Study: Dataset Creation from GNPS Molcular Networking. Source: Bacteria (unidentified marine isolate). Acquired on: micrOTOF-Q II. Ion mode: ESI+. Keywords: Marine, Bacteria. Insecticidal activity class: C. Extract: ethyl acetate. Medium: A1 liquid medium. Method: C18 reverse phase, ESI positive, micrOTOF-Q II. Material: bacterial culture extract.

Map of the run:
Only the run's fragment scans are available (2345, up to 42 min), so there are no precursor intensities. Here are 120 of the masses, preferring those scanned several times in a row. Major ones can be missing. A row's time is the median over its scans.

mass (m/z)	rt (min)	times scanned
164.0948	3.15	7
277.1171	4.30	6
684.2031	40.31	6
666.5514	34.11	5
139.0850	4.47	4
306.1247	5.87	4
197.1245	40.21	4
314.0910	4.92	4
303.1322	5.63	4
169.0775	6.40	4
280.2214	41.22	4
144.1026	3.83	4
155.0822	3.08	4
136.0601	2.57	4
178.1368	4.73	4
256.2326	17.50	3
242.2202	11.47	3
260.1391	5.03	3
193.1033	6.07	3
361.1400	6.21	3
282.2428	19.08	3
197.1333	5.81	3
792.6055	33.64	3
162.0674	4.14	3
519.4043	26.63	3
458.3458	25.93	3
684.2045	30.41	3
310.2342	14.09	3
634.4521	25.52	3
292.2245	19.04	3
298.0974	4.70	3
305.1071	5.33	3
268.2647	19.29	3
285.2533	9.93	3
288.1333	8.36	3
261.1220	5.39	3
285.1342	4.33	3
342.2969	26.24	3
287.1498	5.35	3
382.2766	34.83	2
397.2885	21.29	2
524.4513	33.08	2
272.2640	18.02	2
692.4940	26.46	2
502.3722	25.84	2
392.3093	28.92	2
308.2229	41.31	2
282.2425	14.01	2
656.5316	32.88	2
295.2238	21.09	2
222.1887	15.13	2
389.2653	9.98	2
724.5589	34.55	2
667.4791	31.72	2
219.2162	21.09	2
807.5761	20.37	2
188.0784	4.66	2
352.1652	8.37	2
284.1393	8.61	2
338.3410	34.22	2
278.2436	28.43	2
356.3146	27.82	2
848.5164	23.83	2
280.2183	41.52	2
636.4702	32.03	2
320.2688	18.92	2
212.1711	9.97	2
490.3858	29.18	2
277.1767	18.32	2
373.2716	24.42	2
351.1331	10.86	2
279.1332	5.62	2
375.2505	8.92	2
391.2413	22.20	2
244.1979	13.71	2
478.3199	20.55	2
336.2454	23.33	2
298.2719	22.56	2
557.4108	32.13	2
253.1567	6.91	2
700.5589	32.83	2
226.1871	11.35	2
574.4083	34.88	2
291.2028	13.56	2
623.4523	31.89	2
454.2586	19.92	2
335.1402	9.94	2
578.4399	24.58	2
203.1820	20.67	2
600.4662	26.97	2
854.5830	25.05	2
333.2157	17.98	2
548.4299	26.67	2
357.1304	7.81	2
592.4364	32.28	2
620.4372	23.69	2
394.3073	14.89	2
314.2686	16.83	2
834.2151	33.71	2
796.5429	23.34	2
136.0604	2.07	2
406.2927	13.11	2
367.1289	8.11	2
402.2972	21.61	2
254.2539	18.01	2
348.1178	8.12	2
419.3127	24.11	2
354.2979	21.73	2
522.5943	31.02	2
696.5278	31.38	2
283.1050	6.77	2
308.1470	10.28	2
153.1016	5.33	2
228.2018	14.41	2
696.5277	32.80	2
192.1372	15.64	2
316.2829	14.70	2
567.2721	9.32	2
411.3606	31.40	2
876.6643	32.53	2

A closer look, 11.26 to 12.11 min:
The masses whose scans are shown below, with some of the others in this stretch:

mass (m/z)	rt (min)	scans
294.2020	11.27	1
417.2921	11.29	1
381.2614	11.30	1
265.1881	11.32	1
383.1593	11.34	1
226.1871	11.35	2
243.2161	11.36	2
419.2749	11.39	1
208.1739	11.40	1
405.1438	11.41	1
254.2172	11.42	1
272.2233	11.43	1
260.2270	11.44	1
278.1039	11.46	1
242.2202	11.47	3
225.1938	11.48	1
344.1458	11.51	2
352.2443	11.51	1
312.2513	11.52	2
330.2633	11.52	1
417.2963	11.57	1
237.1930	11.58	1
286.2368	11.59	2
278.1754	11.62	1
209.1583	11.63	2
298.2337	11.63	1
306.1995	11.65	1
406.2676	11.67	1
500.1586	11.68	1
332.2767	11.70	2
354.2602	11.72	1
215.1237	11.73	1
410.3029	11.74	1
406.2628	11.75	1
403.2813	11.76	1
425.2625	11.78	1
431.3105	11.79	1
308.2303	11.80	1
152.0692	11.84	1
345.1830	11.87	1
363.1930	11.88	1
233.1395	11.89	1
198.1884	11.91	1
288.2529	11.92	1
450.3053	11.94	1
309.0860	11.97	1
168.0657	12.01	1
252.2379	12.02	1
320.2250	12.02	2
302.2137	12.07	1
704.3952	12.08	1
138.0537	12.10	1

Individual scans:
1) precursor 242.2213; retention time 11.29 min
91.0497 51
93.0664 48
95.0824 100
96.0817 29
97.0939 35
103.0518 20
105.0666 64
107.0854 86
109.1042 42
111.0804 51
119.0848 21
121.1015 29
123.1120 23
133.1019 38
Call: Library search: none. Formula: undetermined. By mass alone: 96.0817 C6H10N+.

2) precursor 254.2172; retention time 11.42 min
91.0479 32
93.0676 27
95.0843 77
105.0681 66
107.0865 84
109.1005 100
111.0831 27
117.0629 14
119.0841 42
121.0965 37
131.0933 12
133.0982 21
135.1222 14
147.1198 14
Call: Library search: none. Formula: undetermined.

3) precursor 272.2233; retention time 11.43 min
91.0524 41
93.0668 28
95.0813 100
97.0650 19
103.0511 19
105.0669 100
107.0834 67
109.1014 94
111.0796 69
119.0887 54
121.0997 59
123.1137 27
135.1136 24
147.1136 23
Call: Ion C15H30NO3+, likely [M+NH4]+ of C15H26O3; structure open. Much of the strong signal is not assigned to this ion.

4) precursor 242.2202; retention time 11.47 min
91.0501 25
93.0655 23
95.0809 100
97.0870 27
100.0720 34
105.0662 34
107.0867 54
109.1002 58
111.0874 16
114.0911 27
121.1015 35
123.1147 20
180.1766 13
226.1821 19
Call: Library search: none. Formula: undetermined.

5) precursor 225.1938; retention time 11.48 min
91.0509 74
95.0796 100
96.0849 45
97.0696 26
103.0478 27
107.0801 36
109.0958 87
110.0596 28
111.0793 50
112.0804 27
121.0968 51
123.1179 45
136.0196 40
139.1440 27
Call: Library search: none. Formula: undetermined.

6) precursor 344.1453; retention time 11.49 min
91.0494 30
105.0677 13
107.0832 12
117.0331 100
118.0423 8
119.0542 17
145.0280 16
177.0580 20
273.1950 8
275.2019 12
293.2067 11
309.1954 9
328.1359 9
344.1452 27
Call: [M+H]+ of C19H21NO5; best candidate, uncertain: n-feruloyl-3-methoxytyramine, COc1cc(C=CC(=O)NCCc2ccc(O)c(OC)c2)ccc1O. (p = 0.57). Likely class: Cinnamic acids and derivatives. This scan alone may not settle the call.
Fragment ions: 105.0677 C8H9+; 107.0832 C8H11+; 117.0331 C8H5O+; 145.0280 C9H5O2+; 344.1452 C19H22NO5+ (precursor)
Structure candidates for C19H21NO5 [M+H]+, most likely first: 57% n-feruloyl-3-methoxytyramine, COc1cc(C=CC(=O)NCCc2ccc(O)c(OC)c2)ccc1O; 43% something else

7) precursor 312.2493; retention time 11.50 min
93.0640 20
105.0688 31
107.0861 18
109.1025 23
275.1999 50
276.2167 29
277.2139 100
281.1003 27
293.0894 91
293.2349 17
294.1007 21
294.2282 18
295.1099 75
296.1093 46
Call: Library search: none. Formula: undetermined. By mass alone: 109.1025 C8H13+, 107.0861 C8H11+.

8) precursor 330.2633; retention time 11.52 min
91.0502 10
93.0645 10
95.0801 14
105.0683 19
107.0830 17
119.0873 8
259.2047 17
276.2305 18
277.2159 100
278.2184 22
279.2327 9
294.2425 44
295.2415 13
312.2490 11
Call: Composition C18H36NO4+; not identified further. (p = 0.96).
Fragment ions: 105.0683 C8H9+; 259.2047 C18H27O+; 276.2305 C18H30NO+ (loss of 3 H2O); 277.2159 C18H29O2+ (loss of 2 H2O + NH3); 294.2425 C18H32NO2+ (loss of 2 H2O); 312.2490 C18H34NO3+ (loss of H2O)

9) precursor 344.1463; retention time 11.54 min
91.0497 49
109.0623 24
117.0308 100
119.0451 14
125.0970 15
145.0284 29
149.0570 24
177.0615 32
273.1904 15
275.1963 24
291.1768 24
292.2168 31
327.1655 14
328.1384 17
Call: Composition C19H22NO5+; not identified further. This scan alone may not settle the call. Much of the strong signal is not assigned to this ion.

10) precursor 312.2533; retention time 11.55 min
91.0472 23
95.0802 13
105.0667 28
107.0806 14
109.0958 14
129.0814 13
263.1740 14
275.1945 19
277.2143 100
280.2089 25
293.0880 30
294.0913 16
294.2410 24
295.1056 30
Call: Composition C18H34NO3+; not identified further. Much of the strong signal is not assigned to this ion.

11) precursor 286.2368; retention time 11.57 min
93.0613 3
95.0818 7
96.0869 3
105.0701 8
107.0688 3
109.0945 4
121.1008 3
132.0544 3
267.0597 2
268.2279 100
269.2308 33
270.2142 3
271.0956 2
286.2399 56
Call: Ion C16H32NO3+, likely [M+H]+ of C16H31NO3; structure open. (p = 0.89).
Fragment ions: 105.0701 C8H9+; 268.2279 C16H30NO2+ (loss of H2O)
Structure candidates for C16H31NO3 [M+H]+, most likely first: 14% CC1NC(CCCCCCCCCC(=O)O)CCC1O (in silico); 86% something else

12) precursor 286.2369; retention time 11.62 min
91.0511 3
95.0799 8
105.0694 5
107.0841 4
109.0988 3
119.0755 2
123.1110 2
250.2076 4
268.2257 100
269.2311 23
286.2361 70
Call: Ion C16H32NO3+, likely [M+H]+ of C16H31NO3; structure open. (p = 0.91).
Fragment ions: 105.0694 C8H9+; 268.2257 C16H30NO2+ (loss of H2O); 286.2361 C16H32NO3+ (precursor)
Structure candidates for C16H31NO3 [M+H]+, most likely first: 14% CC1NC(CCCCCCCCCC(=O)O)CCC1O (in silico); 86% something else

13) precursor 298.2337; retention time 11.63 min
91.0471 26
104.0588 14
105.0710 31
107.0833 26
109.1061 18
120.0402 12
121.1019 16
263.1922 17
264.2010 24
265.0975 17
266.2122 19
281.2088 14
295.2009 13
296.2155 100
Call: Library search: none. Candidate ion formulas, none certain: C16H32N3S+ 0.11. By mass alone: 121.1019 C9H13+.

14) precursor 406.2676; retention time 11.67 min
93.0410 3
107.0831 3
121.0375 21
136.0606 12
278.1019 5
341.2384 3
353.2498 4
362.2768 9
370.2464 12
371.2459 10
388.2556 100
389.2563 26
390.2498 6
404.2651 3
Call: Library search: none. Candidate ion formulas, none certain: C20H37N3NaO4+ 0.12. Mass differences fit H2O to 388.2556, 2 H2O to 370.2464.

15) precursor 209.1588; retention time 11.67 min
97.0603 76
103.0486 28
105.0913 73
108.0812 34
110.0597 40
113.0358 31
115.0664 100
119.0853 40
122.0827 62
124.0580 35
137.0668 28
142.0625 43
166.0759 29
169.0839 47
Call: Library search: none. Formula: undetermined. By mass alone: 105.0913 C5H13O2+.

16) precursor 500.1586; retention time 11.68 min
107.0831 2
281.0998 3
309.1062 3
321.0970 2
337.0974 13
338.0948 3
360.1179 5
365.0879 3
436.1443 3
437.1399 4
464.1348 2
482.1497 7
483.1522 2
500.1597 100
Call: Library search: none. Candidate ion formulas, none certain: C22H30NO10S+ 0.23. Mass differences fit 2 H2O to 464.1348.

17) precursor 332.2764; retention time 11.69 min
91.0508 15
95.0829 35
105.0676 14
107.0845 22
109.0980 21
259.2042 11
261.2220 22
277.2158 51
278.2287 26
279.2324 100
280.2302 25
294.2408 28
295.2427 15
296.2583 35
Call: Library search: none. Candidate ion formulas, none certain: C18H38NO4+ 0.09.

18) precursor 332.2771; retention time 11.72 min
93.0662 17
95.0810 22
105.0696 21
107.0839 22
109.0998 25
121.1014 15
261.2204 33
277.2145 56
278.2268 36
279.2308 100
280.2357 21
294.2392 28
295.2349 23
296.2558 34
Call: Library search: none. Formula: undetermined. Mass differences fit 2 H2O to 296.2558. By mass alone: 121.1014 C9H13+.

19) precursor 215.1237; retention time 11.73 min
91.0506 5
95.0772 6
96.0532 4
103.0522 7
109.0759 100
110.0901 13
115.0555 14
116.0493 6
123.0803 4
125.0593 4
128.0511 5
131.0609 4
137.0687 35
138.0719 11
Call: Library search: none. Candidate ion formulas, none certain: C10H19N2OS+ 0.08.

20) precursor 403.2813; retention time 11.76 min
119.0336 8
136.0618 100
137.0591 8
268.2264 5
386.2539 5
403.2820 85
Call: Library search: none. Candidate ion formulas, none certain: C20H39N2O6+ 0.69. Under C20H39N2O6+: assigned ions: 386.2539 C20H36NO6+, 268.2264 C16H30NO2+, 137.0591 C8H9O2+, 119.0336 C4H7O4+.

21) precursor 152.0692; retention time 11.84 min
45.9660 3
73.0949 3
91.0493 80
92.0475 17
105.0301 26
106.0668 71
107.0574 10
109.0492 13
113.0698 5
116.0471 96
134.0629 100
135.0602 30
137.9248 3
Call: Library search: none. Formula: undetermined. Mass differences fit 2 H2O to 116.0471, C2H4O2 to 92.0475.

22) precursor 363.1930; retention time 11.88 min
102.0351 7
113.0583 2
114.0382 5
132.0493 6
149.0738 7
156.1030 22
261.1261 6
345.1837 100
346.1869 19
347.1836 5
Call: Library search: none. Candidate ion formulas, none certain: C16H31N2O5S+ 0.09. By mass alone: 156.1030 C8H14NO2+.

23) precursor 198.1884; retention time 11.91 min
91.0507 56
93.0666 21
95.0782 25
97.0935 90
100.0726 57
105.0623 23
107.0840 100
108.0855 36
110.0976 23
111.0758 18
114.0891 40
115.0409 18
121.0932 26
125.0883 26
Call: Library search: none. Formula: undetermined. By mass alone: 110.0976 C7H12N+.

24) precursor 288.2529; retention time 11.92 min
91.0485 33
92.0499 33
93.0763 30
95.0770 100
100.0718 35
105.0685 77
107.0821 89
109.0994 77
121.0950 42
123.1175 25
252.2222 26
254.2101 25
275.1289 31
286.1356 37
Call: Best ion formula, uncertain: C16H34NO3+. Much of the strong signal is not assigned to this ion.

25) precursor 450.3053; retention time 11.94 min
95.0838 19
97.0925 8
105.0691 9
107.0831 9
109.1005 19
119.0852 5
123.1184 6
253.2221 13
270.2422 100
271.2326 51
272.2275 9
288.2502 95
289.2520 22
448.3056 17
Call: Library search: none. Formula: undetermined. Mass differences fit C6H10O5 to 288.2502, C6H12O6 to 270.2422.

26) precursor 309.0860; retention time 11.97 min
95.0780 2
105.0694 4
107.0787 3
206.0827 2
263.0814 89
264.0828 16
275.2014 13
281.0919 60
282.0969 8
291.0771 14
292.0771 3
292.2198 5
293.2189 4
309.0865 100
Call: Likely Flazin, O=C(O)c1cc2c([nH]c3ccccc32)c(-c2ccc(CO)o2)n1 (C17H12N2O4, [M+H]+). (p = 0.73).
Fragment ions: 263.0814 C16H11N2O2+ (loss of CH2O2); 281.0919 C16H13N2O3+ (loss of CO); 291.0771 C17H11N2O3+ (loss of H2O); 309.0865 C17H13N2O4+ (precursor)
Structure candidates for C17H12N2O4 [M+H]+, most likely first: 73% Flazin, O=C(O)c1cc2c([nH]c3ccccc32)c(-c2ccc(CO)o2)n1; 27% something else

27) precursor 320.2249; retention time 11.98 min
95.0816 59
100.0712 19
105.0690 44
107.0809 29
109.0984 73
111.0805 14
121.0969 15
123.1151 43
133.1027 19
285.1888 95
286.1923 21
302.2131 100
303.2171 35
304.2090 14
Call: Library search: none. Formula: undetermined. Mass differences fit H2O to 302.2131, H2O + NH3 to 285.1888.

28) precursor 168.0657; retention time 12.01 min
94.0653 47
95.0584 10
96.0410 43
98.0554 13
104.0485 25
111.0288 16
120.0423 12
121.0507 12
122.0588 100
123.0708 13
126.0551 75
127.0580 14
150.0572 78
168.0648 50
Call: Best ion formula, uncertain: C8H10NO3+. (p = 0.53).
Fragment ions: 94.0653 C6H8N+ (loss of C2H2O3); 104.0485 C7H6N+ (loss of CH2O2 + H2O); 120.0423 C7H6NO+ (loss of CH4O2); 122.0588 C7H8NO+ (loss of CH2O2); 126.0551 C6H8NO2+ (loss of C2H2O); 168.0648 C8H10NO3+ (precursor)

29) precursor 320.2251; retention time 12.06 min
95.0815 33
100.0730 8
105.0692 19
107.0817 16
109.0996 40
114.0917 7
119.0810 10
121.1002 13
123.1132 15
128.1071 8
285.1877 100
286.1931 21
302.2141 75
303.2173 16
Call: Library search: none. Formula: undetermined. Mass differences fit H2O to 302.2141, H2O + NH3 to 285.1877.

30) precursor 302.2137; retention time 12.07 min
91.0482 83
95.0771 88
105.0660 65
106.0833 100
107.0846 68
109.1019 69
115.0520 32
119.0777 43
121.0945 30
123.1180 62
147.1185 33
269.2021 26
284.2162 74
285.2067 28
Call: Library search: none. Formula: undetermined. By mass alone: 123.1180 C9H15+, 109.1019 C8H13+.

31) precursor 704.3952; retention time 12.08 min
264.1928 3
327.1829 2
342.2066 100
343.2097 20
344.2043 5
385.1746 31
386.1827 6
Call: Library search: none. Candidate ion formulas, none certain: C45H54NO6+ 0.09.

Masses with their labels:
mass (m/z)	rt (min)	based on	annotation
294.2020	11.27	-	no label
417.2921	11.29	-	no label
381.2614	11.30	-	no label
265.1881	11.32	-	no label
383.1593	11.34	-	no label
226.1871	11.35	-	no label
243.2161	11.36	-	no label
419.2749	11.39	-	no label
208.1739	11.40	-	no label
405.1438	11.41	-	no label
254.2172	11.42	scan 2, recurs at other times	no label (perhaps background, or a peak's tail)
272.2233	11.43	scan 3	probably C15H26O3 [M+NH4]+ (the spectrum may be mixed)
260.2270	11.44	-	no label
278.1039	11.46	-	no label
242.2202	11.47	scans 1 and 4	no label
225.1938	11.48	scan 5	no label
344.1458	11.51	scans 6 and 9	tentatively n-feruloyl-3-methoxytyramine, C19H21NO5 [M+H]+
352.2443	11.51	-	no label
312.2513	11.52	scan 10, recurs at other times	probably C18H34NO3+ (the spectrum may be mixed) (perhaps background, or a peak's tail)
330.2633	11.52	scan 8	C18H36NO4+
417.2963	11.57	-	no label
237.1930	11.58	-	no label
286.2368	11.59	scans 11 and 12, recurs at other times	probably C16H31NO3 [M+H]+ (perhaps background, or a peak's tail)
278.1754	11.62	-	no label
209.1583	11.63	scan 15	no label
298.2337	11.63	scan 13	no label
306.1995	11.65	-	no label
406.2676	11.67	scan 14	no label
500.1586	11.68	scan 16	no label
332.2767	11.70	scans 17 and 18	no label
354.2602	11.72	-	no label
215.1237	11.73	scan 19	no label
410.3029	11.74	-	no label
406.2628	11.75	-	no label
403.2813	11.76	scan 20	no label
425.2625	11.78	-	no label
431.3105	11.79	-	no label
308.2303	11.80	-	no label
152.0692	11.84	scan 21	no label
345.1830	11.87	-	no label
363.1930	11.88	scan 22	no label
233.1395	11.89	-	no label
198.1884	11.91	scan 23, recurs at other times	no label (perhaps background, or a peak's tail)
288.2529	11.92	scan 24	tentatively C16H34NO3+ (the spectrum may be mixed)
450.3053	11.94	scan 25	no label
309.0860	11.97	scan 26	likely Flazin, C17H12N2O4 [M+H]+
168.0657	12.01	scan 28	tentatively C8H10NO3+
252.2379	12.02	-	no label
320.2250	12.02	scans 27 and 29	no label
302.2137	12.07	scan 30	no label
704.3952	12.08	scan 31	no label
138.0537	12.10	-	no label